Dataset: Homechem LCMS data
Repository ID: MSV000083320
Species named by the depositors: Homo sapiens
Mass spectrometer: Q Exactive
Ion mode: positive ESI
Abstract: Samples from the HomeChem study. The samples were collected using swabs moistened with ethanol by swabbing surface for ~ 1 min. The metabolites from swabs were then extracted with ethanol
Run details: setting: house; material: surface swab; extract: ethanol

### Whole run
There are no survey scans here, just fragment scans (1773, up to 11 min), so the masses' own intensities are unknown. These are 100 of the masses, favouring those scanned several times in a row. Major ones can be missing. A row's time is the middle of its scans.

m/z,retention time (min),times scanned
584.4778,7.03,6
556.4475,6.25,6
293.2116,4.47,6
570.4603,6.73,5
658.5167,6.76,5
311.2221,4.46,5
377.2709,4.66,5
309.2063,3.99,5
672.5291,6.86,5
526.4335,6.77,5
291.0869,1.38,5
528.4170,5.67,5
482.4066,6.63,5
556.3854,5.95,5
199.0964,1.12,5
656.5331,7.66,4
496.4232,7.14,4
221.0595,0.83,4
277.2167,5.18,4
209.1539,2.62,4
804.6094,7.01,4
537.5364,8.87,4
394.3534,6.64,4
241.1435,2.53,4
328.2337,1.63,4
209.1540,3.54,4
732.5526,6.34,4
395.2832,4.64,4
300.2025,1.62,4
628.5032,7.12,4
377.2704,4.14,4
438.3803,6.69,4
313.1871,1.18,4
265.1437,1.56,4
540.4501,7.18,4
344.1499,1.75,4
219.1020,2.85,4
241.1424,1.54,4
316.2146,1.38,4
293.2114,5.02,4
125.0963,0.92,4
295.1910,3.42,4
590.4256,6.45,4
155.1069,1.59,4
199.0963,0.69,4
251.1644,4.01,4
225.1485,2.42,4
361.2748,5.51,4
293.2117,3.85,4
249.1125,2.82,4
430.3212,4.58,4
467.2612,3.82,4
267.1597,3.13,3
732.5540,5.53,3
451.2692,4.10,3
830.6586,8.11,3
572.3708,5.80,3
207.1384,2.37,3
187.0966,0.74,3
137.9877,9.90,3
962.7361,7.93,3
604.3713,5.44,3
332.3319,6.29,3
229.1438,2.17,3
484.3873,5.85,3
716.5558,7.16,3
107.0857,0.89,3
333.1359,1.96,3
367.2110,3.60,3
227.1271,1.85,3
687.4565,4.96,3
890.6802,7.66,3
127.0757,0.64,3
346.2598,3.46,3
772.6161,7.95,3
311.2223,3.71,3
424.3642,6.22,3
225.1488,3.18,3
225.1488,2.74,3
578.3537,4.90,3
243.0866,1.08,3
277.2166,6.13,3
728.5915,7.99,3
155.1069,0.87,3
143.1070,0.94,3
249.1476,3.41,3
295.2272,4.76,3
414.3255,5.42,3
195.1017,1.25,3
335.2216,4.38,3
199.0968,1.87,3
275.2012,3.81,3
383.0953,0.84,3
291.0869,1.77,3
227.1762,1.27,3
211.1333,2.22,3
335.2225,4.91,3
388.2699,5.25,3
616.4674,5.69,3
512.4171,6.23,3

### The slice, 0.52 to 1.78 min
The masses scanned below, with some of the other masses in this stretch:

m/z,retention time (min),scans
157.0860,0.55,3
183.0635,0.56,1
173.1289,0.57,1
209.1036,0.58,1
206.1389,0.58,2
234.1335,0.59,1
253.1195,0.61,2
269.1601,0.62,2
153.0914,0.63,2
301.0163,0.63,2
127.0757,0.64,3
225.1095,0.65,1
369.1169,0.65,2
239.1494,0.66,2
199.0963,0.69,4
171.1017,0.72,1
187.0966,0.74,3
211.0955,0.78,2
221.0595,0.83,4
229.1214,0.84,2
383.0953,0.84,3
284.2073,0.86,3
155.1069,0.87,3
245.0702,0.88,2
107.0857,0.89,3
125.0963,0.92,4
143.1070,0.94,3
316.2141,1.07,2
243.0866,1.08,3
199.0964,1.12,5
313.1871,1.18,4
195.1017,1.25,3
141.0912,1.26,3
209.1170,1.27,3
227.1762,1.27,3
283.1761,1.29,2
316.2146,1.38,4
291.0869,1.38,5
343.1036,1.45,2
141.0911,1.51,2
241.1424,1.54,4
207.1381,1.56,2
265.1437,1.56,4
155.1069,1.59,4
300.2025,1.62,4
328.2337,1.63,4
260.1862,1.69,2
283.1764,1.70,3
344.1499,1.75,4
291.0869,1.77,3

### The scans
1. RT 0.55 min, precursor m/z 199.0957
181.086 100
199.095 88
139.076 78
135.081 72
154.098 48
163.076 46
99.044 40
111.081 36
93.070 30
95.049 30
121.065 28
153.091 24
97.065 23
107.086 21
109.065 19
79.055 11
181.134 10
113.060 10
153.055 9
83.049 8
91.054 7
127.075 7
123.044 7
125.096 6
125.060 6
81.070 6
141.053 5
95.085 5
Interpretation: Losses from the precursor: H2O to 181.086, 2 H2O to 163.076, C2H4O2 to 139.076, CH2O2 + H2O to 135.081. Fragments with one fitting formula: 154.098 C7H12N3O+, 153.091 C9H13O2+, 153.055 C8H9O3+, 135.081 C9H11O+, 127.075 C7H11O2+, 125.096 C8H13O+, 125.060 C7H9O2+, 123.044 C7H7O2+, 121.065 C8H9O+, 113.060 C6H9O2+, 111.081 C7H11O+, 109.065 C7H9O+, 107.086 C8H11+, 99.044 C5H7O2+, 97.065 C6H9O+, 95.085 C7H11+, 95.049 C6H7O+, 93.070 C7H9+, 91.054 C7H7+, 83.049 C5H7O+, 81.070 C6H9+, 79.055 C6H7+. No confident formula. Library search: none.

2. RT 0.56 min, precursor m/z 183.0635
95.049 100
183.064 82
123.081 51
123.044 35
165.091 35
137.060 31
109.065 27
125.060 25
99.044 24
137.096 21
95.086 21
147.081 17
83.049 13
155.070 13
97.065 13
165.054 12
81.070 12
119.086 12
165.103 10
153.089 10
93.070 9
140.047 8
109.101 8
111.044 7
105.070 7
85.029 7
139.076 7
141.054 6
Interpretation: Fragments with one fitting formula: 155.070 C8H11O3+, 141.054 C7H9O3+, 125.060 C7H9O2+, 123.081 C8H11O+, 123.044 C7H7O2+, 111.044 C6H7O2+, 109.065 C7H9O+, 105.070 C8H9+, 99.044 C5H7O2+, 97.065 C6H9O+, 95.086 C7H11+, 95.049 C6H7O+, 93.070 C7H9+, 85.029 C4H5O2+, 83.049 C5H7O+, 81.070 C6H9+. No confident formula. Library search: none.

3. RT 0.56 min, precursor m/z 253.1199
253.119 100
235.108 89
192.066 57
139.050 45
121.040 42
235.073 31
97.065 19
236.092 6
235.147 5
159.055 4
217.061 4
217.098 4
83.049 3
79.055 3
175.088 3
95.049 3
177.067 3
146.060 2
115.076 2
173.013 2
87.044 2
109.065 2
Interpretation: C12H17N2O4+; most likely C12H16N2O4 as [M+H]+. No structure assigned. A better scan would help confirm this.
Peaks: 97.065 C6H9O+ | 121.040 C6H5N2O+ | 139.050 C6H7N2O2+ | 159.055 C9H7N2O+ | 192.066 C10H10NO3+ loss of C2H7NO | 217.098 C12H13N2O2+ loss of 2 H2O | 235.108 C12H15N2O3+ loss of H2O | 236.092 C12H14NO4+ loss of NH3 | 253.119 precursor

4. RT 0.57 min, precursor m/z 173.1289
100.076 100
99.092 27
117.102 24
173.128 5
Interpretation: [M+H]+ of C8H16N2O2; best candidate, uncertain: N-[2-(propanoylamino)ethyl]propanamide, CCC(=O)NCCNC(=O)CC. Likely class: Carboxylic acids and derivatives.
Chance of each structure for C8H16N2O2 [M+H]+: N-[2-(propanoylamino)ethyl]propanamide, CCC(=O)NCCNC(=O)CC: 0.53 | other: 0.47
Peaks: 99.092 C5H11N2+ loss of C3H6O2 | 100.076 C5H10NO+ loss of C3H7NO | 117.102 C5H13N2O+ loss of C3H4O | 173.128 precursor

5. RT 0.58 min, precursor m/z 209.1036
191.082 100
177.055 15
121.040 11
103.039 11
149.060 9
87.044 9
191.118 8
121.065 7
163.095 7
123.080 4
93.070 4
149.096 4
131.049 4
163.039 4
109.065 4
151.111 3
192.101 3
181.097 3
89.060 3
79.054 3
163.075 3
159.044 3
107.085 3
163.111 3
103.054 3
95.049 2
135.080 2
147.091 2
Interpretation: Fragments with one fitting formula: 103.039 C4H7O3+, 87.044 C4H7O2+. No confident formula. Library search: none.

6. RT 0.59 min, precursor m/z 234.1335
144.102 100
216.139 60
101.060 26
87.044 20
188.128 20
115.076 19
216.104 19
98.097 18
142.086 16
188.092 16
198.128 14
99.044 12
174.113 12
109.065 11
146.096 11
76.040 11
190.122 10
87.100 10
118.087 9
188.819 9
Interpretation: C10H20NO5+; most likely C10H19NO5 as [M+H]+. No structure assigned. A better scan would help confirm this.
Chance of each structure for C10H19NO5 [M+H]+: Hopantenic acid, CC(C)(CO)C(O)C(=O)NCCCC(=O)O: 0.08 | CC(O)C(NC(=O)CCCCCO)C(=O)O (in silico): 0.04 | other: 0.88
Peaks: 76.040 C2H6NO2+ | 87.044 C4H7O2+ | 98.097 C6H12N+ | 99.044 C5H7O2+ | 101.060 C5H9O2+ | 109.065 C7H9O+ | 115.076 C6H11O2+ | 118.087 C5H12NO2+ | 142.086 C7H12NO2+ loss of C3H8O3 | 144.102 C7H14NO2+ loss of C3H6O3 | 174.113 C8H16NO3+ loss of C2H4O2 | 188.092 C8H14NO4+ loss of C2H6O | 188.128 C9H18NO3+ loss of CH2O2

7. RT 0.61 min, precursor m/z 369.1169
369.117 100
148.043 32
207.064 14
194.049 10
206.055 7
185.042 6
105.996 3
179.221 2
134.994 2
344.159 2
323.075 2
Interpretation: C15H22NaO9+; most likely C15H22O9 as [M+Na]+. No structure assigned.

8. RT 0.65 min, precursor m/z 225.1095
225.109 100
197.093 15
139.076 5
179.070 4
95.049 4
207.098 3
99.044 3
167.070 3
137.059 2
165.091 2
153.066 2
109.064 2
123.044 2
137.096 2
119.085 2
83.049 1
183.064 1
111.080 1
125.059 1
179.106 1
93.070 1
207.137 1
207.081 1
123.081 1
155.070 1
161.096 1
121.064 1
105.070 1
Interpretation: Best ion formula, uncertain: C10H18NaO4+. A better scan would help confirm this.

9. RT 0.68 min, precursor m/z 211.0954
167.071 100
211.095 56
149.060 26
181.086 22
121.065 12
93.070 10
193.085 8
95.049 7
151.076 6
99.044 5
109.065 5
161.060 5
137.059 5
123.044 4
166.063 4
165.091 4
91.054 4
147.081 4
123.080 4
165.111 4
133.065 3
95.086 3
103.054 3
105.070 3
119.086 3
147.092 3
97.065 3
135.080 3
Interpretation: Best ion formula, uncertain: C9H16NaO4+. The call may need more than this one scan.

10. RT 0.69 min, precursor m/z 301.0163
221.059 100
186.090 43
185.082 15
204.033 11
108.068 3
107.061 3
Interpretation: Losses from the precursor: SO3 to 221.059. Candidate ion formulas, none certain: C10H10ClN4O3S+ 0.36. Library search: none.

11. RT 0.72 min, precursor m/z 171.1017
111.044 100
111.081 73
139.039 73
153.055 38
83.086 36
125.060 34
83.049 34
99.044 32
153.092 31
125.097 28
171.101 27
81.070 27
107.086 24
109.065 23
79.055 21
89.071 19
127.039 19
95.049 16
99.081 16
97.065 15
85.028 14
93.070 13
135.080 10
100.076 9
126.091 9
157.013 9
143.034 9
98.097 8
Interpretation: C9H15O3+; most likely C9H14O3 as [M+H]+. No structure assigned.
Peaks: 79.055 C6H7+ loss of C3H8O3 | 81.070 C6H9+ loss of C3H6O3 | 83.049 C5H7O+ loss of C4H8O2 | 83.086 C6H11+ loss of C3H4O3 | 85.028 C4H5O2+ loss of C5H10O | 93.070 C7H9+ loss of C2H6O3 | 95.049 C6H7O+ loss of C3H8O2 | 97.065 C6H9O+ loss of C3H6O2 | 99.044 C5H7O2+ loss of C4H8O | 99.081 C6H11O+ loss of C3H4O2 | 107.086 C8H11+ loss of CH2O2 + H2O | 109.065 C7H9O+ loss of C2H6O2 | 111.044 C6H7O2+ loss of C3H8O | 111.081 C7H11O+ loss of C2H4O2 | 125.060 C7H9O2+ loss of C2H6O | 125.097 C8H13O+ loss of CH2O2 | 127.039 C6H7O3+ loss of C3H8 | 135.080 C9H11O+ loss of 2 H2O | 153.092 C9H13O2+ loss of H2O | 171.101 precursor

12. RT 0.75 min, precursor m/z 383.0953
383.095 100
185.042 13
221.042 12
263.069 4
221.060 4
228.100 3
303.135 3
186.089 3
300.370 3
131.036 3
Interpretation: C15H20NaO10+; most likely C15H20O10 as [M+Na]+. No structure assigned.
Chance of each structure for C15H20O10 [M+Na]+: Glucosyringic acid, COc1cc(C(=O)O)cc(OC)c1OC1OC(CO)C(O)C(O)C1O: 0.14 | Benzoic acid + 1O, 2MeO, O-Hex, COc1cc(C(=O)OC2OC(CO)C(O)C(O)C2O)cc(OC)c1O: 0.11 | COc1cc(C(=O)OC2OC(CO)C(O)C(O)C2O)cc(O)c1OC: 0.06 | other: 0.69
Peaks: 185.042 C6H10NaO5+ | 221.042 C9H10NaO5+ | 228.100 C11H16O5+• | 383.095 precursor

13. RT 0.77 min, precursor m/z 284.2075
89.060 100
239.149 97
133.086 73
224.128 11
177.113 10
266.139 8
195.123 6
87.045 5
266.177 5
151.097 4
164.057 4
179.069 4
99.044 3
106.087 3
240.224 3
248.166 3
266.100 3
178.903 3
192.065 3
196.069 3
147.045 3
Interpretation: [M+NH4]+ of C12H26O6; best candidate, uncertain: 3,6,9,12,15-Pentaoxaheptadecan-1-ol, CCOCCOCCOCCOCCOCCO. Likely class: Organooxygen compounds.
Chance of each structure for C12H26O6 [M+NH4]+: 3,6,9,12,15-Pentaoxaheptadecan-1-ol, CCOCCOCCOCCOCCOCCO: 0.53 | other: 0.47
Peaks: 87.045 C4H7O2+ | 89.060 C4H9O2+ | 133.086 C6H13O3+ | 151.097 C6H15O4+ | 195.123 C8H19O5+ loss of C4H11NO | 239.149 C10H23O6+ loss of C2H7N

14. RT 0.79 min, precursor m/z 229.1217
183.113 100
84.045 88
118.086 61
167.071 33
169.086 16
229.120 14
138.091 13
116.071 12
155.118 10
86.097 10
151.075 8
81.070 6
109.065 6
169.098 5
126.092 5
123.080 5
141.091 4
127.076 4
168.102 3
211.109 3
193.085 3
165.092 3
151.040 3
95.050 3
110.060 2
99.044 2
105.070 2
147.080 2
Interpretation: Fragments with one fitting formula: 109.065 C7H9O+, 86.097 C5H12N+, 81.070 C6H9+. No confident formula. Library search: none.

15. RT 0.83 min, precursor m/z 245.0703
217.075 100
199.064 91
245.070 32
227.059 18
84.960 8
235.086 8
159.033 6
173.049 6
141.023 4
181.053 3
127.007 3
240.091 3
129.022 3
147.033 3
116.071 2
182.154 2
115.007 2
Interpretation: Reads as metal adduct ion.

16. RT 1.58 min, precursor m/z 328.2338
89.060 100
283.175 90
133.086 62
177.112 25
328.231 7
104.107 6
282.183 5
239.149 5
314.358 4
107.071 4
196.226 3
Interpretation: [M+NH4]+ of C14H30O7; best candidate, uncertain: CCOCCOCCOCCOCCOCCOCCO. Likely class: Organooxygen compounds.
Chance of each structure for C14H30O7 [M+NH4]+: CCOCCOCCOCCOCCOCCOCCO: 0.63 | other: 0.37
Peaks: 89.060 C4H9O2+ | 107.071 C4H11O3+ | 133.086 C6H13O3+ | 177.112 C8H17O4+ | 239.149 C10H23O6+ loss of C4H11NO | 283.175 C12H27O7+ loss of C2H7N | 328.231 precursor

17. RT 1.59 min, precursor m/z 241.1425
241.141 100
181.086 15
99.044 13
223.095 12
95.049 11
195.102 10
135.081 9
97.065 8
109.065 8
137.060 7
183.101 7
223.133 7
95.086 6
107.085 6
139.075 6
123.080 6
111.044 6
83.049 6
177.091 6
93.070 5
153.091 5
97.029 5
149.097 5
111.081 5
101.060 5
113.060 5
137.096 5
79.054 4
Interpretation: Losses from the precursor: H2O to 223.133, C2H6O to 195.102. Fragments with one fitting formula: 149.097 C10H13O+, 137.096 C9H13O+, 135.081 C9H11O+, 123.080 C8H11O+, 113.060 C6H9O2+, 111.081 C7H11O+, 111.044 C6H7O2+, 109.065 C7H9O+, 107.085 C8H11+, 101.060 C5H9O2+, 99.044 C5H7O2+, 97.065 C6H9O+, 97.029 C5H5O2+, 95.086 C7H11+, 95.049 C6H7O+, 93.070 C7H9+, 83.049 C5H7O+, 79.054 C6H7+. No confident formula. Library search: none.

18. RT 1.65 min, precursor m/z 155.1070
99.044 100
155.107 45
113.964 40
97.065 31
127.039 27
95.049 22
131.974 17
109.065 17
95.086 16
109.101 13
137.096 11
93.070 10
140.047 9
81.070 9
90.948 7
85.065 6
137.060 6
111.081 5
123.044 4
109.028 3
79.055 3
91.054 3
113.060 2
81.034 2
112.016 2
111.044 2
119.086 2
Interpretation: C9H15O2+; most likely C9H14O2 as [M+H]+. No structure assigned.
Peaks: 81.070 C6H9+ loss of C3H6O2 | 85.065 C5H9O+ loss of C4H6O | 93.070 C7H9+ loss of C2H6O2 | 95.049 C6H7O+ loss of C3H8O | 95.086 C7H11+ loss of C2H4O2 | 97.065 C6H9O+ loss of C3H6O | 99.044 C5H7O2+ loss of C4H8 | 109.065 C7H9O+ loss of C2H6O | 109.101 C8H13+ loss of CH2O2 | 111.081 C7H11O+ loss of C2H4O | 137.096 C9H13O+ loss of H2O | 155.107 precursor

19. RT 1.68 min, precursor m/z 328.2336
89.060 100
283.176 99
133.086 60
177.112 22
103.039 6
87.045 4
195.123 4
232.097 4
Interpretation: [M+NH4]+ of C14H30O7; best candidate, uncertain: CCOCCOCCOCCOCCOCCOCCO. Likely class: Organooxygen compounds.
Chance of each structure for C14H30O7 [M+NH4]+: CCOCCOCCOCCOCCOCCOCCO: 0.63 | other: 0.37
Peaks: 87.045 C4H7O2+ | 89.060 C4H9O2+ | 103.039 C4H7O3+ | 133.086 C6H13O3+ | 177.112 C8H17O4+ | 283.176 C12H27O7+ loss of C2H7N

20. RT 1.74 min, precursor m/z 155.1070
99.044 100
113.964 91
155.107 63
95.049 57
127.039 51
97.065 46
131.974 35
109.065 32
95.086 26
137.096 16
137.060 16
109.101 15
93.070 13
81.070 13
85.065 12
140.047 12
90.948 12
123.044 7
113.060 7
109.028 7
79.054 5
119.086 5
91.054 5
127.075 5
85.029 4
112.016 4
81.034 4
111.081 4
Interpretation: C9H15O2+; most likely C9H14O2 as [M+H]+. No structure assigned.
Peaks: 79.054 C6H7+ loss of C3H8O2 | 81.070 C6H9+ loss of C3H6O2 | 85.029 C4H5O2+ loss of C5H10 | 85.065 C5H9O+ loss of C4H6O | 91.054 C7H7+ | 93.070 C7H9+ loss of C2H6O2 | 95.049 C6H7O+ loss of C3H8O | 95.086 C7H11+ loss of C2H4O2 | 97.065 C6H9O+ loss of C3H6O | 99.044 C5H7O2+ loss of C4H8 | 109.065 C7H9O+ loss of C2H6O | 109.101 C8H13+ loss of CH2O2 | 113.060 C6H9O2+ loss of C3H6 | 119.086 C9H11+ loss of 2 H2O | 127.075 C7H11O2+ loss of C2H4 | 137.096 C9H13O+ loss of H2O | 155.107 precursor

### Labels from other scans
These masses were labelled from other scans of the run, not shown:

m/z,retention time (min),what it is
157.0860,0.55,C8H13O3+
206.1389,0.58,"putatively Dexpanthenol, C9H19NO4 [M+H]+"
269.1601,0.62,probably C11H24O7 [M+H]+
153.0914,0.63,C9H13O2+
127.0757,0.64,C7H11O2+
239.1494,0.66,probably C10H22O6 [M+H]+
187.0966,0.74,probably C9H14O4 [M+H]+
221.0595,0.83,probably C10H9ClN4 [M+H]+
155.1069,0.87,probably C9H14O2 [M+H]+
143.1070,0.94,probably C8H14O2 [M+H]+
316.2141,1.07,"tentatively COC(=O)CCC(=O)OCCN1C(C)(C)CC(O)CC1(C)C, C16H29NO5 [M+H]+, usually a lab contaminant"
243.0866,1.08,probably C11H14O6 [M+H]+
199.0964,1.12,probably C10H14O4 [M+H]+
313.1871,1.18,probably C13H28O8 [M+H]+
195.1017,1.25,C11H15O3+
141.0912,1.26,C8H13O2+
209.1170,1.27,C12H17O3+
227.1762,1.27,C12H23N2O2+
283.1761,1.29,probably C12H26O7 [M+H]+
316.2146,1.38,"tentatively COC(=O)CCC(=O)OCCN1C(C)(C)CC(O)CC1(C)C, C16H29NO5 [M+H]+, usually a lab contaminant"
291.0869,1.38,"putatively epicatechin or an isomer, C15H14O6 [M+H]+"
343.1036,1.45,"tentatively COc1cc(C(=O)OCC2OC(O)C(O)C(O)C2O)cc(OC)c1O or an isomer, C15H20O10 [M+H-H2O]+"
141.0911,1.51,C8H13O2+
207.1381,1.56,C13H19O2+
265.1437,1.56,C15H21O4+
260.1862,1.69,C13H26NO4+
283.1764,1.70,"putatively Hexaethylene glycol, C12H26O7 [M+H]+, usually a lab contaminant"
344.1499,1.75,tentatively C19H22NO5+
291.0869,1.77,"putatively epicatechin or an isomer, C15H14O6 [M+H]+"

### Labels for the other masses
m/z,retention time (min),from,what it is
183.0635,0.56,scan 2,unknown
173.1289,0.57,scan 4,"tentatively N-[2-(propanoylamino)ethyl]propanamide, C8H16N2O2 [M+H]+, usually a lab contaminant"
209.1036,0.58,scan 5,unknown
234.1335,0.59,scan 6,probably C10H19NO5 [M+H]+
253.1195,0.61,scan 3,probably C12H16N2O4 [M+H]+
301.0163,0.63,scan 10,unknown
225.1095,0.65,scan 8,tentatively C10H18NaO4+
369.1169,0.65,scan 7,probably C15H22O9 [M+Na]+
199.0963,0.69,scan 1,unknown
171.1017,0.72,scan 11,probably C9H14O3 [M+H]+
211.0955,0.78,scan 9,tentatively C9H16NaO4+
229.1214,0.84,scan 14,unknown
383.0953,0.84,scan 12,probably C15H20O10 [M+Na]+
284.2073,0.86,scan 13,"tentatively 3,6,9,12,15-Pentaoxaheptadecan-1-ol, C12H26O6 [M+NH4]+, usually a lab contaminant"
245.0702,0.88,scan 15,probably a metal adduct ion
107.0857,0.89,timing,probably [M+H-2H2O]+ of the molecule that gives 143.1070 (C8H14O2)
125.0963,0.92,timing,probably [M+H-H2O]+ of the molecule that gives 143.1070 (C8H14O2)
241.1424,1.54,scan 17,unknown
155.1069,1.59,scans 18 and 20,probably C9H14O2 [M+H]+
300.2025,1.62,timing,"probably [M+NH4]+ of the molecule that gives 283.1764 (putatively Hexaethylene glycol), usually a lab contaminant"
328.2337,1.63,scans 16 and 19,"tentatively CCOCCOCCOCCOCCOCCOCCO, C14H30O7 [M+NH4]+, usually a lab contaminant"

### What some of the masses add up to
- At 0.94 min, 3 masses probably come from one molecule, C8H14O2: 143.1070 [M+H]+, 125.0963 [M+H-H2O]+ and 107.0857 [M+H-2H2O]+.
- At 1.70 min, 2 masses probably come from one molecule, putatively Hexaethylene glycol (C12H26O7), usually a lab contaminant: 283.1764 [M+H]+ and 300.2025 [M+NH4]+.